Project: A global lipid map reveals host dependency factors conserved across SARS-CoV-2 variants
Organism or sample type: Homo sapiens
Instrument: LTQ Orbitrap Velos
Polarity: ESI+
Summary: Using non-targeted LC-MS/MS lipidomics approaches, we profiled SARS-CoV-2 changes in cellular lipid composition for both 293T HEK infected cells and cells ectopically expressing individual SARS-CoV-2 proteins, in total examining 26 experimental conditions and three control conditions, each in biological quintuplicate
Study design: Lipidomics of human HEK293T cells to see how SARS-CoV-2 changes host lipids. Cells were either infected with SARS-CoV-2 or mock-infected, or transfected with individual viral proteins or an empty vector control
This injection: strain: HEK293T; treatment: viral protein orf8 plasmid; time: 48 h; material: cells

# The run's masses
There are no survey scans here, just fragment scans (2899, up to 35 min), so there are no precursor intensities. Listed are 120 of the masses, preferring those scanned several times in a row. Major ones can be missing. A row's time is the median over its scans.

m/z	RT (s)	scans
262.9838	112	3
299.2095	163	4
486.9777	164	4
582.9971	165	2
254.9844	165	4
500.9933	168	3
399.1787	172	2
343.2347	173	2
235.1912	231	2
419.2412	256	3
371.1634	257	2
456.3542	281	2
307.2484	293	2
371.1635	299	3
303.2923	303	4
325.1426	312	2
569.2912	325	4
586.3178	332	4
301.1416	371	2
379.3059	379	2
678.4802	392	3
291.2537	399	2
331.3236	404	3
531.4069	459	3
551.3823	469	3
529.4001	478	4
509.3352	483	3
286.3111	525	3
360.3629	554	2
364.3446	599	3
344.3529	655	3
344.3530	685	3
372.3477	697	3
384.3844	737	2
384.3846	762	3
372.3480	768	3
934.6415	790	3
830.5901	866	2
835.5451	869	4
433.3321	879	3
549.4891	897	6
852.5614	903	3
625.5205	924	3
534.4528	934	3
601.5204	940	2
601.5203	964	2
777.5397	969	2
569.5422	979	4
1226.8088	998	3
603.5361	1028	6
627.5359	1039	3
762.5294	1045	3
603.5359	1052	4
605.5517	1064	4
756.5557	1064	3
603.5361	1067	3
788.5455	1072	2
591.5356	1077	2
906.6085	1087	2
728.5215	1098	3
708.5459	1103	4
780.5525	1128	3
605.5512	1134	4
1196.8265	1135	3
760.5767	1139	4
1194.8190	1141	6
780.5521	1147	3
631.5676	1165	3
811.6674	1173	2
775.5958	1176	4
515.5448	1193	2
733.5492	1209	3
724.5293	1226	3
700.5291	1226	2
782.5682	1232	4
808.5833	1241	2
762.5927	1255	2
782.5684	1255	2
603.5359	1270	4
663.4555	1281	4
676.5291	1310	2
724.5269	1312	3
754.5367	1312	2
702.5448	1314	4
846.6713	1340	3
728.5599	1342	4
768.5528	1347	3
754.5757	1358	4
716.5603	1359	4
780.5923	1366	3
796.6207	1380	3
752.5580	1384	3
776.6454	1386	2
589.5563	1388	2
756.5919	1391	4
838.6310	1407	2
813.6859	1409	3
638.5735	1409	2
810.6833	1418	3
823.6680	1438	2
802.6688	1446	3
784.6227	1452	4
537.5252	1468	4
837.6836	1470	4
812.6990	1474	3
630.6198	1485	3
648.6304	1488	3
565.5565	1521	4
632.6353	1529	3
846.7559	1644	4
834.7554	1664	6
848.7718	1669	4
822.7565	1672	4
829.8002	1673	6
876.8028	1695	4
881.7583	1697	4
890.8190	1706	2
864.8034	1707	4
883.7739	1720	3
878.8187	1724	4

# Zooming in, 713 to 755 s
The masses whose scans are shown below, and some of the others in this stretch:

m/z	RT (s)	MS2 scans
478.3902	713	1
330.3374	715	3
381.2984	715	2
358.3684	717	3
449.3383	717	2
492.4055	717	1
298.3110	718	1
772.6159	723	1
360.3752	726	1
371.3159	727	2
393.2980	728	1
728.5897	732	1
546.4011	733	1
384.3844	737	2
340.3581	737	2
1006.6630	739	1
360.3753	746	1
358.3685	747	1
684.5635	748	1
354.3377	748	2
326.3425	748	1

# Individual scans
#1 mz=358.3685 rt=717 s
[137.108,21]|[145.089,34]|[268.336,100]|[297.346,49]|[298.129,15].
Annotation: Tentative composition C22H48NO2+.

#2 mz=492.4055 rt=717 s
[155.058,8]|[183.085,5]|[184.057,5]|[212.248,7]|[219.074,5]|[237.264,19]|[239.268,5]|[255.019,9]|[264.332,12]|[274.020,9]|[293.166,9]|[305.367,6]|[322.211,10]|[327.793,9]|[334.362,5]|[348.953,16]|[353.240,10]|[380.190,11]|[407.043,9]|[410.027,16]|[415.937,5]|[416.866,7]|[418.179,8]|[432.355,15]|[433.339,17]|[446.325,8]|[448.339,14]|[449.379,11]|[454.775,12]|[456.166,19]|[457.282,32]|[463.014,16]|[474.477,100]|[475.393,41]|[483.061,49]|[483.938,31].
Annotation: Tentative composition C30H54NO4+. This scan alone may not settle the call. Some main peaks are unassigned, so the spectrum may be mixed.

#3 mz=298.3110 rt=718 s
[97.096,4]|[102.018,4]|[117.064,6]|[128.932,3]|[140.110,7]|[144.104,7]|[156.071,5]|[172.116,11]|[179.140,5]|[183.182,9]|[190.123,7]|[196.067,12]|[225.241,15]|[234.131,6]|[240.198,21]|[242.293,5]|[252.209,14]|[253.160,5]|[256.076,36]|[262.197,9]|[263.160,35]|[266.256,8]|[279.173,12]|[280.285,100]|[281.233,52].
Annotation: Tentative composition C19H40NO+. Some main peaks are unassigned, so the spectrum may be mixed.

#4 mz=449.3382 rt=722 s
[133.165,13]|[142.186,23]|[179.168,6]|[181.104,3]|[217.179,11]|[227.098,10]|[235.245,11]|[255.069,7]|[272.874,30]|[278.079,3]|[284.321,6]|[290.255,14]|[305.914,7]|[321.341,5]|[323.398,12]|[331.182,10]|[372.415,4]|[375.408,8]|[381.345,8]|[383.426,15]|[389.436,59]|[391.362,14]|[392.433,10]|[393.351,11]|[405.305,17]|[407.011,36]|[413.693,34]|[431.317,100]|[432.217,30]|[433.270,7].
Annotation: Tentative composition C26H45N2O4+. This scan alone may not settle the call. Some main peaks are unassigned, so the spectrum may be mixed.

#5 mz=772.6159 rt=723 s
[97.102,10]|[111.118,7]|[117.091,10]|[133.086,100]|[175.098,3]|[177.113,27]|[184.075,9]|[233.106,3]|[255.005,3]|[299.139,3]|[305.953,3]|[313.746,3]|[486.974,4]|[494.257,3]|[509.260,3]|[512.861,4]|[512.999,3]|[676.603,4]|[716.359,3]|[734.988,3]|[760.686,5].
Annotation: Tentatively CCCCCCCCCCCCCCCCCCOCCOCCOCCOCCOCCOCCOCCOCCOCCOCCOCCO or a related isomer (C40H82O12, [M+NH4]+). Class: Organooxygen compounds.
Fragment ions: m/z 97.102 C7H13+; m/z 111.118 C8H15+; m/z 117.091 C6H13O2+; m/z 133.086 C6H13O3+; m/z 177.113 C8H17O4+

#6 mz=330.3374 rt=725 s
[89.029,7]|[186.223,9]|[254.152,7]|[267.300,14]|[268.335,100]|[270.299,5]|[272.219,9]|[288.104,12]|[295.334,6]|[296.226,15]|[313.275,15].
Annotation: Tentative composition C20H44NO2+.

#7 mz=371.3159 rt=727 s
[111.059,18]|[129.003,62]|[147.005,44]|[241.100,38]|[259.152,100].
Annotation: The ion is C22H43O4+. This scan alone may not settle the call. Some main peaks are unassigned, so the spectrum may be mixed.

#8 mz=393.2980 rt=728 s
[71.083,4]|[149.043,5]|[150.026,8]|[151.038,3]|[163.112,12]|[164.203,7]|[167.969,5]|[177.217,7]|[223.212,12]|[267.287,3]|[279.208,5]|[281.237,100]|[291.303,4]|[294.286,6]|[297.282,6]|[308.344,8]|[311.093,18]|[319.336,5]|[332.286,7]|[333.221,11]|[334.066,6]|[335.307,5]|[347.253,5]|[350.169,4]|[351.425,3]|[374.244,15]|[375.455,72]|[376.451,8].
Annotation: The ion is C22H42NaO4+. Another ion of the same compound would help confirm this. Some main peaks are unassigned, so the spectrum may be mixed.

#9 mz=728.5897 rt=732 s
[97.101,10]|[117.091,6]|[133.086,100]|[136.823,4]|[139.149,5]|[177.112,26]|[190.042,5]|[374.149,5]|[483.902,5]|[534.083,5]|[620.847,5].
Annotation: Tentatively CCCCCCCCCCCCCCCCCCOCCOCCOCCOCCOCCOCCOCCOCCOCCOCCO or a related isomer (C38H78O11, [M+NH4]+).
Fragment ions: m/z 97.101 C7H13+; m/z 117.091 C6H13O2+; m/z 139.149 C10H19+

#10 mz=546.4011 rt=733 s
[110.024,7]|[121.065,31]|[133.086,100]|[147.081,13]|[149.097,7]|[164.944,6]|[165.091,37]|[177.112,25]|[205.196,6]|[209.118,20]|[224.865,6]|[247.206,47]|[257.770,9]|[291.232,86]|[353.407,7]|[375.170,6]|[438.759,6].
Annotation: Tentatively CCCCCCCCCc1ccc(OCCOCCOCCOCCOCCOCCOCCO)cc1 or a related isomer (C29H52O8, [M+NH4]+).
Ranked candidates for C29H52O8 [M+NH4]+: CCCCCCCCCc1ccc(OCCOCCOCCOCCOCCOCCOCCO)cc1 0.21; CCCCCCC(C)(C)c1ccc(OCCOCCOCCOCCOCCOCCOCCO)cc1 0.17; not listed 0.62
Fragment ions: m/z 121.065 C8H9O+; m/z 147.081 C10H11O+; m/z 149.097 C10H13O+; m/z 165.091 C10H13O2+; m/z 205.196 C15H25+; m/z 209.118 C12H17O3+; m/z 247.206 C17H27O+; m/z 291.232 C19H31O2+

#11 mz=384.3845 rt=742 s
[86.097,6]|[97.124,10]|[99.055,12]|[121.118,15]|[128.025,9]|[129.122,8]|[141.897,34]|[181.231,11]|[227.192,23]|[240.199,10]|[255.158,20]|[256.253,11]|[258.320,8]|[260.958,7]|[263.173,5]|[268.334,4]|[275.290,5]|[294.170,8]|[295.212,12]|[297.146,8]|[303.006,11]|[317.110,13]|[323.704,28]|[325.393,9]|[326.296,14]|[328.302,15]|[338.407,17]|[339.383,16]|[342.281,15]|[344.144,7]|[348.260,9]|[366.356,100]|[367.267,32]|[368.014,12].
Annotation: Tentative composition C24H50NO2+. Some main peaks are unassigned, so the spectrum may be mixed.

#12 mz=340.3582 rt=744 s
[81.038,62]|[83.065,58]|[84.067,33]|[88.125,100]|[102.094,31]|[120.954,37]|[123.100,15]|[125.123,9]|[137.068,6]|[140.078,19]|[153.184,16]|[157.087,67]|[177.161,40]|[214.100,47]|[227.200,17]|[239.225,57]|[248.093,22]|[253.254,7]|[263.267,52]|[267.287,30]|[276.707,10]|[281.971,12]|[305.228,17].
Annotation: Tentative composition C22H46NO+. This scan alone may not settle the call. Some main peaks are unassigned, so the spectrum may be mixed.

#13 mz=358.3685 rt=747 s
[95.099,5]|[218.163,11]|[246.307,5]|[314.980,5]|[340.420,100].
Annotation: The ion is C22H48NO2+. Some main peaks are unassigned, so the spectrum may be mixed.

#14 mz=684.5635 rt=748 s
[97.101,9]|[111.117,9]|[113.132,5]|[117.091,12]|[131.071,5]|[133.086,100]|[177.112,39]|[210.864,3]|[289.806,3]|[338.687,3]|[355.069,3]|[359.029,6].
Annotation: Tentatively CCCCCCCCCCCCCCCCCCOCCOCCOCCOCCOCCOCCOCCOCCOCCO or a related isomer (C36H74O10, [M+NH4]+). Class: Organooxygen compounds.
Fragment ions: m/z 97.101 C7H13+; m/z 111.117 C8H15+; m/z 113.132 C8H17+; m/z 117.091 C6H13O2+; m/z 131.071 C6H11O3+

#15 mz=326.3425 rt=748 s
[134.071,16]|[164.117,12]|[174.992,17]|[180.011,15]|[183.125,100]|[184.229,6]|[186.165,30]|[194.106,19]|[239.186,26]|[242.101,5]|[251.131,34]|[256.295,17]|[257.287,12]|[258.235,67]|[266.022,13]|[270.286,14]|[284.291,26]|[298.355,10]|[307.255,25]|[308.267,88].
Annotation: Tentative composition C21H44NO+. This scan alone may not settle the call. Some main peaks are unassigned, so the spectrum may be mixed.

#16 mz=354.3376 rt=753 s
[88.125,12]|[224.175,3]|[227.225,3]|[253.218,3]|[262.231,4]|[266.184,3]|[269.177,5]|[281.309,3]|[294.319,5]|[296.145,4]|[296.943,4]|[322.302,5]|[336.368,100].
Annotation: Tentative composition C22H44NO2+. Some main peaks are unassigned, so the spectrum may be mixed.

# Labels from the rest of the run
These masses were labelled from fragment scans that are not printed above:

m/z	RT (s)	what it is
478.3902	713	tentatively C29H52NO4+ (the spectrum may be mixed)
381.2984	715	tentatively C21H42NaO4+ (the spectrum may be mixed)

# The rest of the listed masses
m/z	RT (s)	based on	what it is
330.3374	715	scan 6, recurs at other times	tentatively C20H44NO2+ (perhaps background, or a peak's tail)
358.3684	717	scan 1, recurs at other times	tentatively C22H48NO2+ (perhaps background, or a peak's tail)
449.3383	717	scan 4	tentatively C26H45N2O4+ (the spectrum may be mixed)
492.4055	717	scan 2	tentatively C30H54NO4+ (the spectrum may be mixed)
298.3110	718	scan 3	tentatively C19H40NO+ (the spectrum may be mixed)
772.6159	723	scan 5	tentatively CCCCCCCCCCCCCCCCCCOCCOCCOCCOCCOCCOCCOCCOCCOCCOCCOCCO or an isomer, C40H82O12 [M+NH4]+, usually a lab contaminant
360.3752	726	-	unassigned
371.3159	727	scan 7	probably C22H43O4+ (the spectrum may be mixed)
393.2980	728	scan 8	probably C22H42NaO4+ (the spectrum may be mixed)
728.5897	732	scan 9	tentatively CCCCCCCCCCCCCCCCCCOCCOCCOCCOCCOCCOCCOCCOCCOCCOCCO or an isomer, C38H78O11 [M+NH4]+, usually a lab contaminant
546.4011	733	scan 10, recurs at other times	tentatively CCCCCCCCCc1ccc(OCCOCCOCCOCCOCCOCCOCCO)cc1 or an isomer, C29H52O8 [M+NH4]+, usually a lab contaminant (perhaps background, or a peak's tail)
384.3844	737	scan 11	tentatively C24H50NO2+ (the spectrum may be mixed)
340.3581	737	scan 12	tentatively C22H46NO+ (the spectrum may be mixed)
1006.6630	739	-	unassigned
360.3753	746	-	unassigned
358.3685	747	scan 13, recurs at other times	probably C22H48NO2+ (the spectrum may be mixed) (perhaps background, or a peak's tail)
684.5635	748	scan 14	tentatively CCCCCCCCCCCCCCCCCCOCCOCCOCCOCCOCCOCCOCCOCCOCCO or an isomer, C36H74O10 [M+NH4]+, usually a lab contaminant
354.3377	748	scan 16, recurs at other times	tentatively C22H44NO2+ (the spectrum may be mixed) (perhaps background, or a peak's tail)
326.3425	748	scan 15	tentatively C21H44NO+ (the spectrum may be mixed)